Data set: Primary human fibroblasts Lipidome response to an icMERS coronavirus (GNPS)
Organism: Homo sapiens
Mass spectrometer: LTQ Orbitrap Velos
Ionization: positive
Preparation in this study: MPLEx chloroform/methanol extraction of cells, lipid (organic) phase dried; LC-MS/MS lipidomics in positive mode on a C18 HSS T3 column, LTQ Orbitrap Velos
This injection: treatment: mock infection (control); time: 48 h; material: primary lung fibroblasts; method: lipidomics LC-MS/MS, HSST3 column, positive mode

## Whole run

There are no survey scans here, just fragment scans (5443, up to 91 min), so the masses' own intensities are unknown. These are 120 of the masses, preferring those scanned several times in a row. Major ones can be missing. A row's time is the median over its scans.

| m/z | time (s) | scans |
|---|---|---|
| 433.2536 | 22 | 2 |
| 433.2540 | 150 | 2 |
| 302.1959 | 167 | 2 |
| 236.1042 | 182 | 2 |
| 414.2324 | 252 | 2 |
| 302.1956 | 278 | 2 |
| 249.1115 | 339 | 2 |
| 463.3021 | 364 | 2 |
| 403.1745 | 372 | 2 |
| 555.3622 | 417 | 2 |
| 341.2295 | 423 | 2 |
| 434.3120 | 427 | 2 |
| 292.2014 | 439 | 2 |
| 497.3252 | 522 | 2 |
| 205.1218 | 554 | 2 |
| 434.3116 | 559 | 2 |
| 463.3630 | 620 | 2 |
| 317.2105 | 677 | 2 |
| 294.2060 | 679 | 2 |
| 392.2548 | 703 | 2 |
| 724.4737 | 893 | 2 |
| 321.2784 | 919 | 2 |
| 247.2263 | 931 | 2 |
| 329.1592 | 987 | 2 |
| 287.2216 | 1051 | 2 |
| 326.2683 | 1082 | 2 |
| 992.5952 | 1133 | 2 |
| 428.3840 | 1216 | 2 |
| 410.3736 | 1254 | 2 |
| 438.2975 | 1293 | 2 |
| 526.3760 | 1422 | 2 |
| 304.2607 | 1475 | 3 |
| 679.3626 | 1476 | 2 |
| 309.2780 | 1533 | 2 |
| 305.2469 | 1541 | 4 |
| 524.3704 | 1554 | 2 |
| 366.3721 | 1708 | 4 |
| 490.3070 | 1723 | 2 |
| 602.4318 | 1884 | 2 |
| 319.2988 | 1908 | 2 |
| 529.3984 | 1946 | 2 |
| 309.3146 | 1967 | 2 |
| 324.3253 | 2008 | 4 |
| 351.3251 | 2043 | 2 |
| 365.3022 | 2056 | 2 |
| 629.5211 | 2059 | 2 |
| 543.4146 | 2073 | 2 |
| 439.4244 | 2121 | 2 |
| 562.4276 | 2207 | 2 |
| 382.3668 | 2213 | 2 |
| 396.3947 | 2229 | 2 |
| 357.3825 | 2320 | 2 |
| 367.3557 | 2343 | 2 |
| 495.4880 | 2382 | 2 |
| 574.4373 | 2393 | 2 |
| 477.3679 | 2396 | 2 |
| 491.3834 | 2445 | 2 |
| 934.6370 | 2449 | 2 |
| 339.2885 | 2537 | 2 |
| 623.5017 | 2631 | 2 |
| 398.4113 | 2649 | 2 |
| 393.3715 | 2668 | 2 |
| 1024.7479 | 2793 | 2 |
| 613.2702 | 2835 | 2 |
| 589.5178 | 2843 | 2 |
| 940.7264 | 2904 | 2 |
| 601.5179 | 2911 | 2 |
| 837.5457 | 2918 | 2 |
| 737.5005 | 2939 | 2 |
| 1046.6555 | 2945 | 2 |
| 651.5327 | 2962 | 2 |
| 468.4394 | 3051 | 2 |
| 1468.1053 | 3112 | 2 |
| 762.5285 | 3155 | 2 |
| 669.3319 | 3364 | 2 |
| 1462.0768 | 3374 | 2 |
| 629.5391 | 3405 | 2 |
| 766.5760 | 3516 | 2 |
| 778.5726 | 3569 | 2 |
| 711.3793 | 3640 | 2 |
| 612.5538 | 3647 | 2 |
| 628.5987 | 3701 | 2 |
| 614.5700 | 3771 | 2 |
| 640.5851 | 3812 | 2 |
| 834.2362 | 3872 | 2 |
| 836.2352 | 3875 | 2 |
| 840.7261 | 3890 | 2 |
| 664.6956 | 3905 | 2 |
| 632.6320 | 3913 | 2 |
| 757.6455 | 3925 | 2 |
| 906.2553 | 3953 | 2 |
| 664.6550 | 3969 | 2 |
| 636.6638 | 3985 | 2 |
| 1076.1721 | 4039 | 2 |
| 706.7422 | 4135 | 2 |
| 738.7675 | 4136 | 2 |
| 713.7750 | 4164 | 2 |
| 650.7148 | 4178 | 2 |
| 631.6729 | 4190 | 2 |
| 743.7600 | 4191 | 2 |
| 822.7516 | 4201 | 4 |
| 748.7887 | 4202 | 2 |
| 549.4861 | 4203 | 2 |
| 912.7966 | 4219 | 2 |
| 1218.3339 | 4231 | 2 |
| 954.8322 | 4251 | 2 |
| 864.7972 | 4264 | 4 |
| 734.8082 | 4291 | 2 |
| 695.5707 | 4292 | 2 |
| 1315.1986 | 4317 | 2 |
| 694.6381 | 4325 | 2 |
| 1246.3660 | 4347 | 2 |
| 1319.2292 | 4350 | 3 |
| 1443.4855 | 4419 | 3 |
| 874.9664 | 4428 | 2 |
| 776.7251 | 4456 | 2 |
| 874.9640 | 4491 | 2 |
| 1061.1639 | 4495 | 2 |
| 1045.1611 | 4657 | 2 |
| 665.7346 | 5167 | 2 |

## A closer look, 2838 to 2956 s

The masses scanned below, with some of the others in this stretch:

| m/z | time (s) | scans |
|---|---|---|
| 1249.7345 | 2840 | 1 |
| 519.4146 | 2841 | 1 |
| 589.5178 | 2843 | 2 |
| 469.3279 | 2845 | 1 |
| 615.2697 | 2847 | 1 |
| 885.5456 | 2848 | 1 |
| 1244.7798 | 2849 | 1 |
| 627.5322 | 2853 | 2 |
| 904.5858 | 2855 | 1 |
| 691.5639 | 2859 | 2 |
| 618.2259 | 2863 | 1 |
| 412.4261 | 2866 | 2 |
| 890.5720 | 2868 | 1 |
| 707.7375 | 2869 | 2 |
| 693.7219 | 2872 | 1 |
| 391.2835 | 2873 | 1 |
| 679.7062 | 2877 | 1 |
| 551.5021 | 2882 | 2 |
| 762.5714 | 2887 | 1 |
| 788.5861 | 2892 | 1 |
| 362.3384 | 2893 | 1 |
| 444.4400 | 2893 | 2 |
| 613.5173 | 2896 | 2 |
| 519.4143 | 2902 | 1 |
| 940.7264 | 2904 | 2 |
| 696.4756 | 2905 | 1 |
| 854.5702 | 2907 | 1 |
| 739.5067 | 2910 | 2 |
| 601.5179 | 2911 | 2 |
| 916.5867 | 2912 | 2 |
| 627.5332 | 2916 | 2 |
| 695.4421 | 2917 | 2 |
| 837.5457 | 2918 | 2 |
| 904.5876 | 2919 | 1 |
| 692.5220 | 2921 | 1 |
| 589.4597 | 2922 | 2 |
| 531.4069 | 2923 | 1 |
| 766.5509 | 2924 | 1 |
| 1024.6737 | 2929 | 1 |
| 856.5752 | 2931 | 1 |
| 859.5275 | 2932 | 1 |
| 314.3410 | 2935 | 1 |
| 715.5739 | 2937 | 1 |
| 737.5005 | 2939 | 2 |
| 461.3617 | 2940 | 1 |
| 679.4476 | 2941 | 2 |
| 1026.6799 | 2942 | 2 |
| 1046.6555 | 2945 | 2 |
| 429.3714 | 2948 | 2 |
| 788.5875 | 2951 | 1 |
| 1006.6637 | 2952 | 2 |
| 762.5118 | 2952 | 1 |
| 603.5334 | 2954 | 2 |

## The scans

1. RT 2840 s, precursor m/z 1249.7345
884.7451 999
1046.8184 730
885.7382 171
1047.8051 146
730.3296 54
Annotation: [M+Na]+ of C60H110N2O23; a weak lead is CCCCCCCCCCCCCC=CC(O)C(COC1OC(CO)C(OC2OC(CO)C(OC3OC(CO)C(O)C(O)C3NC(C)=O)C(OC3OC(CO)C(O)C(O)C3O)C2O)C(O)C1O)NC(=O)CCCCCCCCCCCCCCC or something close to it. Confidence 0.52. Likely class: Sphingolipids. This scan alone may not settle the call.
Peaks:
730.3296: C27H56NO21+

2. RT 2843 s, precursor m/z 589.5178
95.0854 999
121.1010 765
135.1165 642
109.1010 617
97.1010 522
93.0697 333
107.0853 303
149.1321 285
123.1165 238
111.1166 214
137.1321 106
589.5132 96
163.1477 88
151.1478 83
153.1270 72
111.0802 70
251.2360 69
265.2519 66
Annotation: Likely formula C38H70O5 ([M+H-H2O]+, ion C38H69O4+). Confidence 0.94.
Peaks:
93.0697: C7H9+
95.0854: C7H11+
97.1010: C7H13+
107.0853: C8H11+
109.1010: C8H13+
111.0802: C7H11O+
111.1166: C8H15+
121.1010: C9H13+
123.1165: C9H15+
135.1165: C10H15+
137.1321: C10H17+
149.1321: C11H17+
151.1478: C11H19+
153.1270: C10H17O+
163.1477: C12H19+
251.2360: C17H31O+
265.2519: C18H33O+
589.5132: C38H69O4+ (precursor)

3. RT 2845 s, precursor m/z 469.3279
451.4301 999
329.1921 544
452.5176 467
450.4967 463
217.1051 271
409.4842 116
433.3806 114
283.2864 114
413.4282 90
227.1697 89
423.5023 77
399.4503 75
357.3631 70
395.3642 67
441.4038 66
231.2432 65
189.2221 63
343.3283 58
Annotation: Ion formula probably C28H46NaO4+. Another ion of the same compound would help confirm this.

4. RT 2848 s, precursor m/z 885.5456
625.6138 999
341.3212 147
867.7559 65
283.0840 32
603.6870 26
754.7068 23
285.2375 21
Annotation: The ion is C47H82O13P+. This scan alone may not settle the call.

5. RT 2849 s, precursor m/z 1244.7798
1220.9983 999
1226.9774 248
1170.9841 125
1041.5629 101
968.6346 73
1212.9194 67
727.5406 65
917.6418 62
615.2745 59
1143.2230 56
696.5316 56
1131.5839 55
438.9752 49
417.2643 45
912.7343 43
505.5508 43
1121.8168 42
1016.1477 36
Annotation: Ion formula probably C60H114N3O23+. Another ion of the same compound would help confirm this. Some main peaks are unassigned, so the spectrum may be mixed.

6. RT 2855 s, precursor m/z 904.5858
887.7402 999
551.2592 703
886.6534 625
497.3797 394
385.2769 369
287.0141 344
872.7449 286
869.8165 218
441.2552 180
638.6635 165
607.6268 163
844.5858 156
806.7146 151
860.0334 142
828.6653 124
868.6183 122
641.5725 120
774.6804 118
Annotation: Ion formula probably C47H87NO13P+.

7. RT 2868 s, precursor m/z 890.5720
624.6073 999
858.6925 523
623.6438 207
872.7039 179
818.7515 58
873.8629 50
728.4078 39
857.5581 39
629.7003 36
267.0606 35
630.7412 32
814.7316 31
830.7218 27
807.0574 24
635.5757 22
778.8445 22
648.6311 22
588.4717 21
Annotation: Ion formula probably C46H85NO13P+. Confidence 0.59.
Peaks:
624.6073: C43H78NO+

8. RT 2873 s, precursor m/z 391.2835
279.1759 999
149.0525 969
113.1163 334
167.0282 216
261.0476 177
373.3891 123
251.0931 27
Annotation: Ion formula probably C24H39O4+. This scan alone may not settle the call. Some main peaks are unassigned, so the spectrum may be mixed.

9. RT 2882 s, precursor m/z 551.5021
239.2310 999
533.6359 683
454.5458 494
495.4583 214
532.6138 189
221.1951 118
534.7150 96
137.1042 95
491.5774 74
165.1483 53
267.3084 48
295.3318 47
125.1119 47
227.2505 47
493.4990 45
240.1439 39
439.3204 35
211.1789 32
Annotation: Ion formula probably C35H67O4+.

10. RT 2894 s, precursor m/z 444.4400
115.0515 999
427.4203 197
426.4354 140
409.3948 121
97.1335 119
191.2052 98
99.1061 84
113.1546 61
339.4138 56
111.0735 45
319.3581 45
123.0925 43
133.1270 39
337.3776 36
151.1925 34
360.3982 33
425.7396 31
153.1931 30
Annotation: Ion formula probably C27H58NO3+. Some main peaks are unassigned, so the spectrum may be mixed.

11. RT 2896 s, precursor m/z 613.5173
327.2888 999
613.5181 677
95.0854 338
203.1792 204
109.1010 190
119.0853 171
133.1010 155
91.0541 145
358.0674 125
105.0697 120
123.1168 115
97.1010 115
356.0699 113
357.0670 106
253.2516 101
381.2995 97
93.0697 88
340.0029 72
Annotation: Ion formula probably C40H69O4+.
Peaks:
91.0541: C7H7+
93.0697: C7H9+
95.0854: C7H11+
97.1010: C7H13+
105.0697: C8H9+
109.1010: C8H13+
119.0853: C9H11+
123.1168: C9H15+
133.1010: C10H13+
203.1792: C15H23+
253.2516: C17H33O+
327.2888: C20H39O3+
381.2995: C23H41O4+
613.5181: C40H69O4+ (precursor)

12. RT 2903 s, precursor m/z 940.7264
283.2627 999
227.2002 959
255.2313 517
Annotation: [M+NH4]+ of C50H98O14; a weak lead is CCCCCCCCCCCCCCCC(=O)OCCOCCOCCOCCOCCOCCOCCOCCOCCOCCOCCOC(=O)CCCCCCCCCCC or something close to it. Confidence 0.52.
Structure candidates for C50H98O14 [M+NH4]+, most likely first:
CCCCCCCCCCCCCCCC(=O)OCCOCCOCCOCCOCCOCCOCCOCCOCCOCCOCCOC(=O)CCCCCCCCCCC 39%
none of these 61%
Peaks:
227.2002: C14H27O2+
255.2313: C16H31O2+
283.2627: C18H35O2+

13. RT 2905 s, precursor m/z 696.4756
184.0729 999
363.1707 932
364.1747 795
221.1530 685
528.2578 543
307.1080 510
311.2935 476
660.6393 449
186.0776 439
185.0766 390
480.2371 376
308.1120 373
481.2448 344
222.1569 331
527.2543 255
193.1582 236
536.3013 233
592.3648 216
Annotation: No confident match or formula.

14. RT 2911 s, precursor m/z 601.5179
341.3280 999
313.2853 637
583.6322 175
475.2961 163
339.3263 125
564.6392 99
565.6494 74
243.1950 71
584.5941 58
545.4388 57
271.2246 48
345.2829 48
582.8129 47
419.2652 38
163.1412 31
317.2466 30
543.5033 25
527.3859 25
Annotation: Ion formula probably C39H69O4+. Some main peaks are unassigned, so the spectrum may be mixed.

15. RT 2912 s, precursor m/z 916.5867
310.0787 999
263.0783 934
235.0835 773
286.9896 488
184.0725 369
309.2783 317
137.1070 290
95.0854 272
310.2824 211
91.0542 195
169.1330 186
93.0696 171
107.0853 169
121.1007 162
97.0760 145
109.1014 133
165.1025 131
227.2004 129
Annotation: By mass alone: 137.1070 C8H13N2+, 121.1007 C9H13+, 109.1014 C8H13+, 107.0853 C8H11+, 97.0760 C5H9N2+, 95.0854 C7H11+, 93.0696 C7H9+, 91.0542 C7H7+.

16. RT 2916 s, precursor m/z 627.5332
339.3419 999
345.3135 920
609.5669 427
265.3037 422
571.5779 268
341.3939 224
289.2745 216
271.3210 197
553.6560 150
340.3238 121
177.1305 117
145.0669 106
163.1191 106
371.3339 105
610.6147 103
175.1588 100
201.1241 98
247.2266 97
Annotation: The ion is C41H71O4+. This scan alone may not settle the call. Some main peaks are unassigned, so the spectrum may be mixed.

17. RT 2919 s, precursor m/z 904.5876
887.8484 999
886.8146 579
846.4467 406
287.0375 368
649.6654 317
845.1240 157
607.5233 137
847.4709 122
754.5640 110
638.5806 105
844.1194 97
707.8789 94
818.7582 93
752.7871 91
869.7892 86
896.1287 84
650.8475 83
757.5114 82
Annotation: Ion formula probably C47H87NO13P+. Some main peaks are unassigned, so the spectrum may be mixed.

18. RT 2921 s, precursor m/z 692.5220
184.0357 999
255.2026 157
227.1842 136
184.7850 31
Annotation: Likely the lipid PC 29:0 (C37H74NO8P, [M+H]+). This scan alone may not settle the call. Confidence 0.74.
Peaks:
184.0357: C4H11NO5P+

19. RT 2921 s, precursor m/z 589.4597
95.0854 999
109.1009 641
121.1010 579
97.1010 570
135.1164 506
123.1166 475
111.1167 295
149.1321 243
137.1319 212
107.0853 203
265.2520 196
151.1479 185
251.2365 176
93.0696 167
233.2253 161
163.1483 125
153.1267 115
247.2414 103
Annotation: By mass alone: 163.1483 C12H19+, 151.1479 C11H19+, 149.1321 C11H17+, 137.1319 C10H17+, 135.1164 C10H15+, 123.1166 C9H15+, 121.1010 C9H13+, 111.1167 C8H15+, 109.1009 C8H13+, 107.0853 C8H11+, 97.1010 C7H13+, 95.0854 C7H11+, 93.0696 C7H9+. Candidate ion formulas, none certain: C40H61O3+ 0.48; C33H66O6P+ 0.10.

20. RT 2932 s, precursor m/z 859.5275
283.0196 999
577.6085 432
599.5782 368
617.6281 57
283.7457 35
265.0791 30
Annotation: Likely formula C43H81O13P ([M+Na]+, ion C43H81NaO13P+). This scan alone may not settle the call. Confidence 0.85.
Peaks:
599.5782: C41H75O2+

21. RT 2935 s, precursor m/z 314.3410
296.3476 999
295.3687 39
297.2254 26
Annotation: Ion formula probably C20H44NO+.

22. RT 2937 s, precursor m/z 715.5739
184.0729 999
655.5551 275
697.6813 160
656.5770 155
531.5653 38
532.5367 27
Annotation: SM 35:2;O2, C40H79N2O6P, [M+H]+; sphingomyelin by its class-specific fragments. Sum composition; the individual chains are not resolved.
Peaks:
184.0729: C5H15NO4P+
655.5551: C38H76N2O4P+ (loss of C2H4O2)

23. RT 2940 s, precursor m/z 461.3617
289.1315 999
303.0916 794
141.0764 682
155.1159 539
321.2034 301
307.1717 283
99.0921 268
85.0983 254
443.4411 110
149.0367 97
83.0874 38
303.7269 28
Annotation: By mass alone: 141.0764 C5H9N4O+, 99.0921 C5H11N2+.

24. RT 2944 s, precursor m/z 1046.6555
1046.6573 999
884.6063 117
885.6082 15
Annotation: Likely formula C52H97NO18 ([M+Na]+, ion C52H97NNaO18+). Confidence 0.83.
Structure candidates for C52H97NO18 [M+Na]+, most likely first:
CCCCCCCCCCCCCC=CC(O)C(COC1OC(CO)C(OC2OC(CO)C(OC3OC(CO)C(O)C(O)C3O)C(O)C2O)C(O)C1O)NC(=O)CCCCCCCCCCCCCCC 11%
iGb3Cer d18:1/16:0, CCCCCCCCCCCCCC=CC(O)C(COC1OC(CO)C(OC2OC(CO)C(O)C(OC3OC(CO)C(O)C(O)C3O)C2O)C(O)C1O)NC(=O)CCCCCCCCCCCCCCC 7%
none of these 82%
Peaks:
884.6063: C46H87NNaO13+ (loss of C6H10O5)
1046.6573: C52H97NNaO18+ (precursor)

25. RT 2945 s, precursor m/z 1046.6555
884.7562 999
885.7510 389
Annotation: Ion formula probably C52H97NNaO18+. This scan alone may not settle the call.

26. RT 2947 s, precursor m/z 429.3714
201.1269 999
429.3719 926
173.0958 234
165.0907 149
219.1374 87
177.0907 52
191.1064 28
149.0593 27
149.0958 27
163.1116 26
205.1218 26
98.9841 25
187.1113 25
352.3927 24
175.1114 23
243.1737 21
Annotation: Ion formula probably C29H49O2+. Confidence 0.68.
Structure candidates for C29H48O2 [M+H]+, most likely first:
Cc1c(C)c2c(c(C)c1O)C=CC(C)(CCCC(C)CCCC(C)CCCC(C)C)O2 10%
none of these 90%
Peaks:
165.0907: C10H13O2+
173.0958: C12H13O+
177.0907: C11H13O2+
201.1269: C14H17O+
219.1374: C14H19O2+
429.3719: C29H49O2+ (precursor)

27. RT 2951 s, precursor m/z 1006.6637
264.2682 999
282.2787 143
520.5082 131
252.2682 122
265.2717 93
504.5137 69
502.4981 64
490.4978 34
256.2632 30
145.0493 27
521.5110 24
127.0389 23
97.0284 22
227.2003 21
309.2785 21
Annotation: Likely formula C52H97NO18 ([M+H-H2O]+, ion C52H96NO17+). Confidence 0.98.
Structure candidates for C52H97NO18 [M+H-H2O]+, most likely first:
CCCCCCCCCCCCCC=CC(O)C(COC1OC(CO)C(OC2OC(CO)C(OC3OC(CO)C(O)C(O)C3O)C(O)C2O)C(O)C1O)NC(=O)CCCCCCCCCCCCCCC 24%
iGb3Cer d18:1/16:0, CCCCCCCCCCCCCC=CC(O)C(COC1OC(CO)C(OC2OC(CO)C(O)C(OC3OC(CO)C(O)C(O)C3O)C2O)C(O)C1O)NC(=O)CCCCCCCCCCCCCCC 6%
CCCCCCCCCCCCCC=CC(O)C(COC1OC(COC2OC(COC3OC(CO)C(O)C(O)C3O)C(O)C(O)C2O)C(O)C(O)C1O)NC(=O)CCCCCCCCCCCCCCC 4%
none of these 66%
Peaks:
252.2682: C17H34N+
264.2682: C18H34N+
282.2787: C18H36NO+
502.4981: C34H64NO+
504.5137: C34H66NO+

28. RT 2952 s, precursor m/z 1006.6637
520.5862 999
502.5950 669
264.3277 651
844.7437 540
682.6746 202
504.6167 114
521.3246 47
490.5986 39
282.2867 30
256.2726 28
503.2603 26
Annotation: Ion formula probably C52H96NO17+. This scan alone may not settle the call. Some main peaks are unassigned, so the spectrum may be mixed.

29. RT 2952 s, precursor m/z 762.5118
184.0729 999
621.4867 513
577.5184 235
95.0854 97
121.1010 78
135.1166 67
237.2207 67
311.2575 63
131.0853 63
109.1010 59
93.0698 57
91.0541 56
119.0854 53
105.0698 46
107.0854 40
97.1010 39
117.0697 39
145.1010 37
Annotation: By mass alone: 135.1166 C10H15+, 131.0853 C10H11+, 121.1010 C9H13+, 119.0854 C9H11+, 109.1010 C8H13+, 95.0854 C7H11+, 93.0698 C7H9+, 91.0541 C7H7+.

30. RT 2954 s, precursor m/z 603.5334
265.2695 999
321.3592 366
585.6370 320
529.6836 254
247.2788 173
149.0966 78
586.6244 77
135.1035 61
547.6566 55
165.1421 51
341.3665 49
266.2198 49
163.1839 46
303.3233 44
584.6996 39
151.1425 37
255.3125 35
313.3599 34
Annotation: Ion formula probably C39H71O4+. Some main peaks are unassigned, so the spectrum may be mixed.

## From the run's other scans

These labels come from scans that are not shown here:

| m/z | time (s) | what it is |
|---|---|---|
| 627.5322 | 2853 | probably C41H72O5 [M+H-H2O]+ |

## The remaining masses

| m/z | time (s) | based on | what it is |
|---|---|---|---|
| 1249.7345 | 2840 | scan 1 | tentatively CCCCCCCCCCCCCC=CC(O)C(COC1OC(CO)C(OC2OC(CO)C(OC3OC(CO)C(O)C(O)C3NC(C)=O)C(OC3OC(CO)C(O)C(O)C3O)C2O)C(O)C1O)NC(=O)CCCCCCCCCCCCCCC or an isomer, C60H110N2O23 [M+Na]+ |
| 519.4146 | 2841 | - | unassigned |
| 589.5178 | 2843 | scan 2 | probably C38H70O5 [M+H-H2O]+ |
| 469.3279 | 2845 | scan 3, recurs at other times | tentatively C28H46NaO4+ (perhaps background, or a peak's tail) |
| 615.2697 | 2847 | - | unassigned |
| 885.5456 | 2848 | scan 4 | probably C47H82O13P+ |
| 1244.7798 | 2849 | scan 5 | tentatively C60H114N3O23+ (the spectrum may be mixed) |
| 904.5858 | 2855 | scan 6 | tentatively C47H87NO13P+ |
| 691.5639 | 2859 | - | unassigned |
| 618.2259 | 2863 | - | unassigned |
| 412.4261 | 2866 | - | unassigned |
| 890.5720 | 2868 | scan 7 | tentatively C46H85NO13P+ |
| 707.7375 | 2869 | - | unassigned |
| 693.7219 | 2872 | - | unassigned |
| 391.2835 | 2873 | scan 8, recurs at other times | tentatively C24H39O4+ (the spectrum may be mixed) (perhaps background, or a peak's tail) |
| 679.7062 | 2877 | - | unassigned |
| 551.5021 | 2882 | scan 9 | tentatively C35H67O4+ |
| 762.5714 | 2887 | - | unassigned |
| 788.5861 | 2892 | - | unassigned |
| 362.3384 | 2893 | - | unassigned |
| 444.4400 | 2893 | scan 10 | tentatively C27H58NO3+ (the spectrum may be mixed) |
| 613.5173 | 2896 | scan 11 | tentatively C40H69O4+ |
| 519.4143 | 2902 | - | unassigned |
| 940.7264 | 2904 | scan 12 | tentatively CCCCCCCCCCCCCCCC(=O)OCCOCCOCCOCCOCCOCCOCCOCCOCCOCCOCCOC(=O)CCCCCCCCCCC or an isomer, C50H98O14 [M+NH4]+, usually a lab contaminant |
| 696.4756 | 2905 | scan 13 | unassigned |
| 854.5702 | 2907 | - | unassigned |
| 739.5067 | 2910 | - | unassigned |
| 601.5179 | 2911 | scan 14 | tentatively C39H69O4+ (the spectrum may be mixed) |
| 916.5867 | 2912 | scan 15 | unassigned |
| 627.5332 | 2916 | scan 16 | probably C41H71O4+ (the spectrum may be mixed) |
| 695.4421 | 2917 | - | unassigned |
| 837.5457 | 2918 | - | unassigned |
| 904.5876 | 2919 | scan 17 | tentatively C47H87NO13P+ (the spectrum may be mixed) |
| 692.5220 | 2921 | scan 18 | likely PC 29:0, C37H74NO8P [M+H]+ |
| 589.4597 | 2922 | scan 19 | unassigned |
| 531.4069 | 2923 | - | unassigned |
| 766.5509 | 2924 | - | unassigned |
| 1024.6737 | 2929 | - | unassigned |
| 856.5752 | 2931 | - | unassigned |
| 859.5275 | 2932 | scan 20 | probably C43H81O13P [M+Na]+ |
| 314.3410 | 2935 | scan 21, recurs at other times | tentatively C20H44NO+ (perhaps background, or a peak's tail) |
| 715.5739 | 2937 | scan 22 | SM 35:2;O2, C40H79N2O6P [M+H]+ |
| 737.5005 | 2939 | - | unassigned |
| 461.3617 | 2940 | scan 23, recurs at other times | unassigned (perhaps background, or a peak's tail) |
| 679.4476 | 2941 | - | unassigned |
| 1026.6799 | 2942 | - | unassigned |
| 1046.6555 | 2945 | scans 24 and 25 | probably C52H97NO18 [M+Na]+ |
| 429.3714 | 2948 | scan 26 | tentatively C29H49O2+ |
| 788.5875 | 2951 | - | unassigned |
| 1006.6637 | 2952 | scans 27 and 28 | probably C52H97NO18 [M+H-H2O]+ |
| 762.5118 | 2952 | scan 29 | unassigned |
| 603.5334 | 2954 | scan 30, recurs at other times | tentatively C39H71O4+ (the spectrum may be mixed) (perhaps background, or a peak's tail) |